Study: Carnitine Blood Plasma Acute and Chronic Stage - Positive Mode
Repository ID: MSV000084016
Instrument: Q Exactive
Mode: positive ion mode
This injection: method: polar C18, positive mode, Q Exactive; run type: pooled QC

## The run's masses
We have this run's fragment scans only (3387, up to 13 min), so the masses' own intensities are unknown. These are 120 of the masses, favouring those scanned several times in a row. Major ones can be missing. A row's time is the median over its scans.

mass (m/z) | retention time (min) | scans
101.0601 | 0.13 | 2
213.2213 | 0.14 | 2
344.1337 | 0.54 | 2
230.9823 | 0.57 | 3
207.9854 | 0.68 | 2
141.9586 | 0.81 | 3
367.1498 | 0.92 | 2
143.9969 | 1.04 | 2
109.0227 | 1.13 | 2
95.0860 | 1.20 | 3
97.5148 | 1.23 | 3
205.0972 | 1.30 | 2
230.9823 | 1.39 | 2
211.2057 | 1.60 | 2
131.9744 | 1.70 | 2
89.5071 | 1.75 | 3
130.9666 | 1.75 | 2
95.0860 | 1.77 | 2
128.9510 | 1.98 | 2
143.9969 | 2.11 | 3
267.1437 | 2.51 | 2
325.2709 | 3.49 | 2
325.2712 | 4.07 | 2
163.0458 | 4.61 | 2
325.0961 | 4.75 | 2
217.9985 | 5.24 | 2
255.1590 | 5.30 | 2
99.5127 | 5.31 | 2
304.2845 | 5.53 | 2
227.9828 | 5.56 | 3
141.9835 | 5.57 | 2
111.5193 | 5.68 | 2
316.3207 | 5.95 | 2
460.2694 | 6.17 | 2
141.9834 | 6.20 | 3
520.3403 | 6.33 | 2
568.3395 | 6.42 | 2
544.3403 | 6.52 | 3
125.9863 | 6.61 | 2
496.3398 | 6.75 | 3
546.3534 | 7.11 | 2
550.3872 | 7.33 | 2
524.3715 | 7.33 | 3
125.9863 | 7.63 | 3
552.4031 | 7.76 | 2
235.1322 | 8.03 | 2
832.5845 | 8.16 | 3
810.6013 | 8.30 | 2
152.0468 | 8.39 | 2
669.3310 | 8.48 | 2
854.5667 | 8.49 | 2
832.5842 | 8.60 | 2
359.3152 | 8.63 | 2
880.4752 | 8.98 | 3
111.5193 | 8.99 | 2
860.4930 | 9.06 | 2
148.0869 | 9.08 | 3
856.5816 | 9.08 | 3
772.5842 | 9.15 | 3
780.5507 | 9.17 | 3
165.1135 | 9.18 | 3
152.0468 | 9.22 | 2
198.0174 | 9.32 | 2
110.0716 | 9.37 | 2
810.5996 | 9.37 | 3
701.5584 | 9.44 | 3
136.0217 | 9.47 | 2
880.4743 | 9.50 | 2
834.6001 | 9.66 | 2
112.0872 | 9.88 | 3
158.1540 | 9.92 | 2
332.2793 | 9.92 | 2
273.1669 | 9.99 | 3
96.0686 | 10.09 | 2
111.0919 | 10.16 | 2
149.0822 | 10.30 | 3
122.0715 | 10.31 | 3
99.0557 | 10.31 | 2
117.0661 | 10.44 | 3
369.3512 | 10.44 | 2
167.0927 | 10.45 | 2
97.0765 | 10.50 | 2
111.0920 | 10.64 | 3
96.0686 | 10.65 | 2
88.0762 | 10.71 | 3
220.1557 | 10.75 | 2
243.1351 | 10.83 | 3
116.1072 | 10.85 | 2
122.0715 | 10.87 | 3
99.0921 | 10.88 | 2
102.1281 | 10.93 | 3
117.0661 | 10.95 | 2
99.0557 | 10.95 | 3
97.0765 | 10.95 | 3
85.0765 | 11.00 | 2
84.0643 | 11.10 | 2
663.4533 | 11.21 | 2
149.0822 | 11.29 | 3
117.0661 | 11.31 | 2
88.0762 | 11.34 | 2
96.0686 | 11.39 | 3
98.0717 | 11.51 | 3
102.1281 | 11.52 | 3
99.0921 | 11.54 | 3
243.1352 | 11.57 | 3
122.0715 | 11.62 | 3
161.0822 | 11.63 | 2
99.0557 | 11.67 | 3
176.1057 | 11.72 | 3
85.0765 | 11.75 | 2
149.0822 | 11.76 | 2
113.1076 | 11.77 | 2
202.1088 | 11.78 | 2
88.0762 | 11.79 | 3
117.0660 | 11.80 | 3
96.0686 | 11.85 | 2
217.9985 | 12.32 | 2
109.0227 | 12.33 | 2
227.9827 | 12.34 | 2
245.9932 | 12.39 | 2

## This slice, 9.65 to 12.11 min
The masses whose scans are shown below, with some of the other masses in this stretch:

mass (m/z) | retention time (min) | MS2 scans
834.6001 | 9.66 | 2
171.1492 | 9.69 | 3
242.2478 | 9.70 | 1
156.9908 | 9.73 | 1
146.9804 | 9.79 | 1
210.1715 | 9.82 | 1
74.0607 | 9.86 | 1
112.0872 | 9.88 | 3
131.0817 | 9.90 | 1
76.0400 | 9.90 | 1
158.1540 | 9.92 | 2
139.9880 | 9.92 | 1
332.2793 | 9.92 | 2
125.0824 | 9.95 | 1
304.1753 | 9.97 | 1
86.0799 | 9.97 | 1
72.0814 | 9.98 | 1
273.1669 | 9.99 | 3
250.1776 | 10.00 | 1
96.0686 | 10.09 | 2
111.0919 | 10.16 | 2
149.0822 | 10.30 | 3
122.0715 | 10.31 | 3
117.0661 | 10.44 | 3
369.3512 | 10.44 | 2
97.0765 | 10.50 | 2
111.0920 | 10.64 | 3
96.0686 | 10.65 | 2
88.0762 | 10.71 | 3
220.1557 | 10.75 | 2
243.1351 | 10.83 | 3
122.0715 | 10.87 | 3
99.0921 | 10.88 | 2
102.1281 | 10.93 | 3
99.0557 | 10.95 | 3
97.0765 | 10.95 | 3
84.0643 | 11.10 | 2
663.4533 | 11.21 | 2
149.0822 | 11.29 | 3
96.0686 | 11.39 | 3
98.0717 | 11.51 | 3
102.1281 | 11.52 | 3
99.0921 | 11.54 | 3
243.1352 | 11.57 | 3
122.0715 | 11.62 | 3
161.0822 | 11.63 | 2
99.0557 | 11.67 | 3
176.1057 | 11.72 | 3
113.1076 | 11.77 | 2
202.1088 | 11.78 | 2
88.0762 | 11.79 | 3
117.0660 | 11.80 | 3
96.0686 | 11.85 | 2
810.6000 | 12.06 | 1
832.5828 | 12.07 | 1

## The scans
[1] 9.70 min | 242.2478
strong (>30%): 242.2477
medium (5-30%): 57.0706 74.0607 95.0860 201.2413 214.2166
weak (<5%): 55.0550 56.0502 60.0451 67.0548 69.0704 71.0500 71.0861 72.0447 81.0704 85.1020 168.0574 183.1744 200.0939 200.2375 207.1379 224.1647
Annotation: Ion C15H32NO+, likely [M+H]+ of C15H31NO; structure open. Confidence 0.87.
Assigned peaks: 55.0550: C4H7+ | 56.0502: C3H6N+ | 57.0706: C4H9+ | 60.0451: C2H6NO+ | 67.0548: C5H7+ | 69.0704: C5H9+ | 71.0500: C4H7O+ | 71.0861: C5H11+ | 72.0447: C3H6NO+ | 74.0607: C3H8NO+ | 81.0704: C6H9+ | 85.1020: C6H13+ | 95.0860: C7H11+ | 183.1744: C12H23O+ | 200.2375: C13H30N+ | 214.2166: C13H28NO+ | 242.2477: precursor

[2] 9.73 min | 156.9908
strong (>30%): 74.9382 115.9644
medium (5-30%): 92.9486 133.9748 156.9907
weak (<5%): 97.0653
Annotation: Reads as inorganic or metal-containing ion. Confidence 0.80.

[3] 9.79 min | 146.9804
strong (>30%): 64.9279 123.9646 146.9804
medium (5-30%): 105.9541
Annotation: Reads as inorganic or metal-containing ion. Confidence 0.80.

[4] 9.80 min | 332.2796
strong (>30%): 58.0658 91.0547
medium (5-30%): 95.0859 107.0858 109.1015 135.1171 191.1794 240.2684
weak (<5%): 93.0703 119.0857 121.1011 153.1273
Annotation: Best ion formula, uncertain: C18H38NO4+. This spectrum alone may not be enough to confirm it. Confidence 0.52.
Assigned peaks: 91.0547: C7H7+ | 93.0703: C7H9+ | 95.0859: C7H11+ | 107.0858: C8H11+ | 109.1015: C8H13+ | 119.0857: C9H11+ | 121.1011: C9H13+ | 135.1171: C10H15+ | 153.1273: C10H17O+ | 240.2684: C16H34N+

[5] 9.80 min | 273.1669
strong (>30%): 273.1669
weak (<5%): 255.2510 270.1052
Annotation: Best ion formula, uncertain: C12H26NaO5+. This ion alone may not settle the call.

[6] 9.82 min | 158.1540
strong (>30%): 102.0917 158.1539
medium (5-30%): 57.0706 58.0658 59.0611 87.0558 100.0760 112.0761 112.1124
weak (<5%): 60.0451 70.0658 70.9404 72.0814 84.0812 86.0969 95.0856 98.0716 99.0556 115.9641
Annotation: Ion C9H20NO+, likely [M+H]+ of C9H19NO; structure open. Confidence 0.91.
Assigned peaks: 57.0706: C4H9+ | 58.0658: C3H8N+ | 60.0451: C2H6NO+ | 70.0658: C4H8N+ | 72.0814: C4H10N+ | 84.0812: C5H10N+ | 86.0969: C5H12N+ | 95.0856: C7H11+ | 100.0760: C5H10NO+ | 102.0917: C5H12NO+ | 112.1124: C7H14N+ | 158.1539: precursor

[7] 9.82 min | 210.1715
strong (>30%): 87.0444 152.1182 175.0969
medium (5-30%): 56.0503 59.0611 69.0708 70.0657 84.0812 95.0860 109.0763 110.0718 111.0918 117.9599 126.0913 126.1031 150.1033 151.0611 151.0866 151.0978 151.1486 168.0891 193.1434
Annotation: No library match. Formula: undetermined. Precursor loses C3H9N to 151.0978. Low-mass fragments fit 152.1182 C8H14N3+, 151.1486 C11H19+, 126.1031 C6H12N3+, 111.0918 C6H11N2+, 109.0763 C6H9N2+, 59.0611 C2H7N2+.

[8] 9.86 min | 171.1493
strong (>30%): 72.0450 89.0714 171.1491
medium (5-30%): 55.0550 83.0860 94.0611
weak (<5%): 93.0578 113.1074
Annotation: Ion C9H19N2O+, likely [M+H]+ of C9H18N2O; structure open. Confidence 0.89.
Structure candidates for C9H18N2O [M+H]+, most likely first: 3-Cyclohexyl-1,1-dimethylurea, CN(C)C(=O)NC1CCCCC1: 0.28 | something else: 0.72
Assigned peaks: 55.0550: C4H7+ | 72.0450: C3H6NO+ | 83.0860: C6H11+ | 89.0714: C3H9N2O+ | 113.1074: C6H13N2+ | 171.1491: precursor

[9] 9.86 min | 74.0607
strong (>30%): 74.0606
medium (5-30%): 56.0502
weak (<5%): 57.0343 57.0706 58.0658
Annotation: Best ion formula, uncertain: C3H8NO+. Confidence 0.89.
Structure candidates for C3H7NO [M+H]+, most likely first: 2-aminoprop-2-en-1-ol, C=C(N)CO: 0.15 | N-Methylacetamide, CNC(C)=O: 0.11 | Propanamide, CCC(N)=O: 0.09 | 3-aminoprop-2-en-1-ol, NC=CCO: 0.08 | Aminoacetone, CC(=O)CN: 0.07 | something else: 0.50
Assigned peaks: 56.0502: C3H6N+ | 57.0343: C3H5O+ | 74.0606: precursor

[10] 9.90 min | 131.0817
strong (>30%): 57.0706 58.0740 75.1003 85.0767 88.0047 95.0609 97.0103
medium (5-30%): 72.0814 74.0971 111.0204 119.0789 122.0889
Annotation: Ion C5H11N2O2+, likely [M+H]+ of C5H10N2O2; structure open.

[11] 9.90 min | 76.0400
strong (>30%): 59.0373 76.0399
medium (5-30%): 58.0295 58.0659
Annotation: Best ion formula, uncertain: C2H6NO2+. Confidence 0.67.
Structure candidates for C2H5NO2 [M+H]+, most likely first: N,N-dihydroxyethenamine, C=CN(O)O: 0.11 | Glycine, NCC(=O)O: 0.08 | Nitroethane, CC[N+](=O)[O-]: 0.06 | 2-hydroxyacetamide, NC(=O)CO: 0.05 | Acetohydroxamic acid, CC(=O)NO: 0.04 | something else: 0.66
Assigned peaks: 58.0295: C2H4NO+ | 76.0399: precursor

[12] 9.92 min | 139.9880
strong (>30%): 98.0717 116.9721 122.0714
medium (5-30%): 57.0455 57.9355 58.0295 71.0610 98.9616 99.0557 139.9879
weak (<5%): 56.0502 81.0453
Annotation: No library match. Formula: undetermined.

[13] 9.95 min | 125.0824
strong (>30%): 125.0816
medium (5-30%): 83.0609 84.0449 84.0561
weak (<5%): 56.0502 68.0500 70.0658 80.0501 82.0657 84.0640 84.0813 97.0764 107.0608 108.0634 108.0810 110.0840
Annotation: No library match. Formula: undetermined. Low-mass fragments fit 108.0810 C7H10N+, 97.0764 C5H9N2+, 84.0813 C5H10N+, 84.0449 C4H6NO+, 83.0609 C4H7N2+, 82.0657 C5H8N+, 80.0501 C5H6N+, 70.0658 C4H8N+, 56.0502 C3H6N+. Often a marker: 84.0449 (glutamate or glutamine fragment); isomers are possible.

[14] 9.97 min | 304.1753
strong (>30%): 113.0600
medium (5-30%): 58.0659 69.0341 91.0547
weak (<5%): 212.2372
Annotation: [M+NH4]+ of C14H22O6, probably C=C(C)C(=O)OCCOCCOCCOC(=O)C(=C)C. Confidence 0.75. Likely class: Carboxylic acids and derivatives.
Structure candidates for C14H22O6 [M+NH4]+, most likely first: C=C(C)C(=O)OCCOCCOCCOC(=O)C(=C)C: 0.75 | something else: 0.25
Assigned peaks: 69.0341: C4H5O+ (*C(=O)C(=C)C) | 91.0547: C7H7+ | 113.0600: C6H9O2+ (*CCOC(=O)C(=C)C)

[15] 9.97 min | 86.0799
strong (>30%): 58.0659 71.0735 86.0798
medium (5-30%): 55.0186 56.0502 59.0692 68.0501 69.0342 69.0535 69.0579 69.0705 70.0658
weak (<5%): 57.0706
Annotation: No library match. Formula: undetermined. Precursor loses NH3 to 69.0535.

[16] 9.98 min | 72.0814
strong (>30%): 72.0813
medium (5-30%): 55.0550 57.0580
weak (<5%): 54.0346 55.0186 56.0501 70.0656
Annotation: Ion C4H10N+, likely [M+H]+ of C4H9N; structure open. Confidence 0.90.
Structure candidates for C4H9N [M+H]+, most likely first: Pyrrolidine, C1CCNC1: 0.43 | 3-Buten-1-amine, C=CCCN: 0.08 | cyclopropyl(methanidyl)azanium, [CH2-][NH2+]C1CC1: 0.03 | something else: 0.46
Assigned peaks: 55.0550: C4H7+ | 56.0501: C3H6N+ | 72.0813: precursor

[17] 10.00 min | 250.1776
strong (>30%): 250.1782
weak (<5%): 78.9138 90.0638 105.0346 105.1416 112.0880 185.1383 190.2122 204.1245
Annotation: Best ion formula, uncertain: C11H20N7+. This scan alone may not settle the call.

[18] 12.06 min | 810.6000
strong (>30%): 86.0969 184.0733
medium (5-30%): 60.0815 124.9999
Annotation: Lipid: PC 38:4 (C46H84NO8P, [M+H]+).
Assigned peaks: 60.0815: C3H10N+ | 86.0969: C5H12N+ | 124.9999: C2H6O4P+ | 184.0733: C5H15NO4P+

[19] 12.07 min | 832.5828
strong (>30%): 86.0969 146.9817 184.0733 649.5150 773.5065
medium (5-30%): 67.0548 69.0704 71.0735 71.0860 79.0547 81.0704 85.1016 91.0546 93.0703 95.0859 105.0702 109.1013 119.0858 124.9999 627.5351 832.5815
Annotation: Elutes with scan 18, and the two masses fit one molecule, C46H84NO8P, as [M+H]+ there and [M+Na]+ here. So this ion is probably C46H84NNaO8P+.
Assigned peaks: 71.0860: C5H11+ | 79.0547: C6H7+ | 81.0704: C6H9+ | 86.0969: C5H12N+ | 91.0546: C7H7+ | 93.0703: C7H9+ | 95.0859: C7H11+ | 105.0702: C8H9+ | 109.1013: C8H13+ | 119.0858: C9H11+ | 146.9817: C2H5NaO4P+ | 832.5815: precursor

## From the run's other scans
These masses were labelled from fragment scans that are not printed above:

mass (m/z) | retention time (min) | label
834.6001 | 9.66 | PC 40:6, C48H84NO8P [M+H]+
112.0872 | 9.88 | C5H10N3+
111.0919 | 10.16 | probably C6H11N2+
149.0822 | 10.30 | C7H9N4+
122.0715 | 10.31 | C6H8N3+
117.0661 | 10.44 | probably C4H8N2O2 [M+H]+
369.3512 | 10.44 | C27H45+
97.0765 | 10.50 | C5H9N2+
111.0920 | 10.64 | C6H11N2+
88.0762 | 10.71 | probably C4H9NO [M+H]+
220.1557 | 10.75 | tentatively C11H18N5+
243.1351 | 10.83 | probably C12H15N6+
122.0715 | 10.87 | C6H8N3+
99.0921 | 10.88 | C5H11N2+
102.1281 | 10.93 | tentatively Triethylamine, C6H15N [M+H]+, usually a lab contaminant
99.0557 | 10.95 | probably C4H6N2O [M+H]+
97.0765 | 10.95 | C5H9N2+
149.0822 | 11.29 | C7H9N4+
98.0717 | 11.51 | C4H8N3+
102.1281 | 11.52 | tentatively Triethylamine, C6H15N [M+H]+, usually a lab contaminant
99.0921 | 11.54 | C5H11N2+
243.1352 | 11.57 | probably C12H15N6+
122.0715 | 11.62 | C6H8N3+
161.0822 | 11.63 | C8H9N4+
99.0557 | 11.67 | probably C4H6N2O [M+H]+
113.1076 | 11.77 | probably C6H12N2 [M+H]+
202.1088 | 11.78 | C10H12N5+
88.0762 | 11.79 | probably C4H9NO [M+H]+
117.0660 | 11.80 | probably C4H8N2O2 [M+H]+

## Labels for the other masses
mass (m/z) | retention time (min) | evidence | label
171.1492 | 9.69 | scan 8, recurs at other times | probably C9H18N2O [M+H]+ (perhaps background, or a peak's tail)
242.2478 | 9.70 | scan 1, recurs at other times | probably C15H31NO [M+H]+ (perhaps background, or a peak's tail)
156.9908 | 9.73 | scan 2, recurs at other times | probably an inorganic or metal-containing ion (perhaps background, or a peak's tail)
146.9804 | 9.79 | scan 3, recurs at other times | probably an inorganic or metal-containing ion (perhaps background, or a peak's tail)
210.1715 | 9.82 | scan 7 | unknown
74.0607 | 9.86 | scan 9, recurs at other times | tentatively C3H8NO+ (perhaps background, or a peak's tail)
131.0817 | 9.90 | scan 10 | probably C5H10N2O2 [M+H]+
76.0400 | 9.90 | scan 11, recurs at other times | tentatively C2H6NO2+ (perhaps background, or a peak's tail)
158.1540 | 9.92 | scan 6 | probably C9H19NO [M+H]+
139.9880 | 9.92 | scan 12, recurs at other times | unknown (perhaps background, or a peak's tail)
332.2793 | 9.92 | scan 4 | tentatively C18H38NO4+
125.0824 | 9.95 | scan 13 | unknown
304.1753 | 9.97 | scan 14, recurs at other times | likely C=C(C)C(=O)OCCOCCOCCOC(=O)C(=C)C, C14H22O6 [M+NH4]+, usually a lab contaminant (perhaps background, or a peak's tail)
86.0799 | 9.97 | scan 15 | unknown
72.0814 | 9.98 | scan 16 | probably C4H9N [M+H]+
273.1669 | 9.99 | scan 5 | tentatively C12H26NaO5+
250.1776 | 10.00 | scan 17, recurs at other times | tentatively C11H20N7+ (perhaps background, or a peak's tail)
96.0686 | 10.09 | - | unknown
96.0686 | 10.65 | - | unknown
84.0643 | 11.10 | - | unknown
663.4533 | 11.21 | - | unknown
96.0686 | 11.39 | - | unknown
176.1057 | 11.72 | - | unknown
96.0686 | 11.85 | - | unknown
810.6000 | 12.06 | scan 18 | PC 38:4, C46H84NO8P [M+H]+
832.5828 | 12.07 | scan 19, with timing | probably [M+Na]+ of the molecule that gives 810.6000 (PC 38:4)

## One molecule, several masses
- At 12.06 min, 2 masses probably come from one molecule, PC 38:4 (C46H84NO8P): 810.6000 [M+H]+ and 832.5828 [M+Na]+.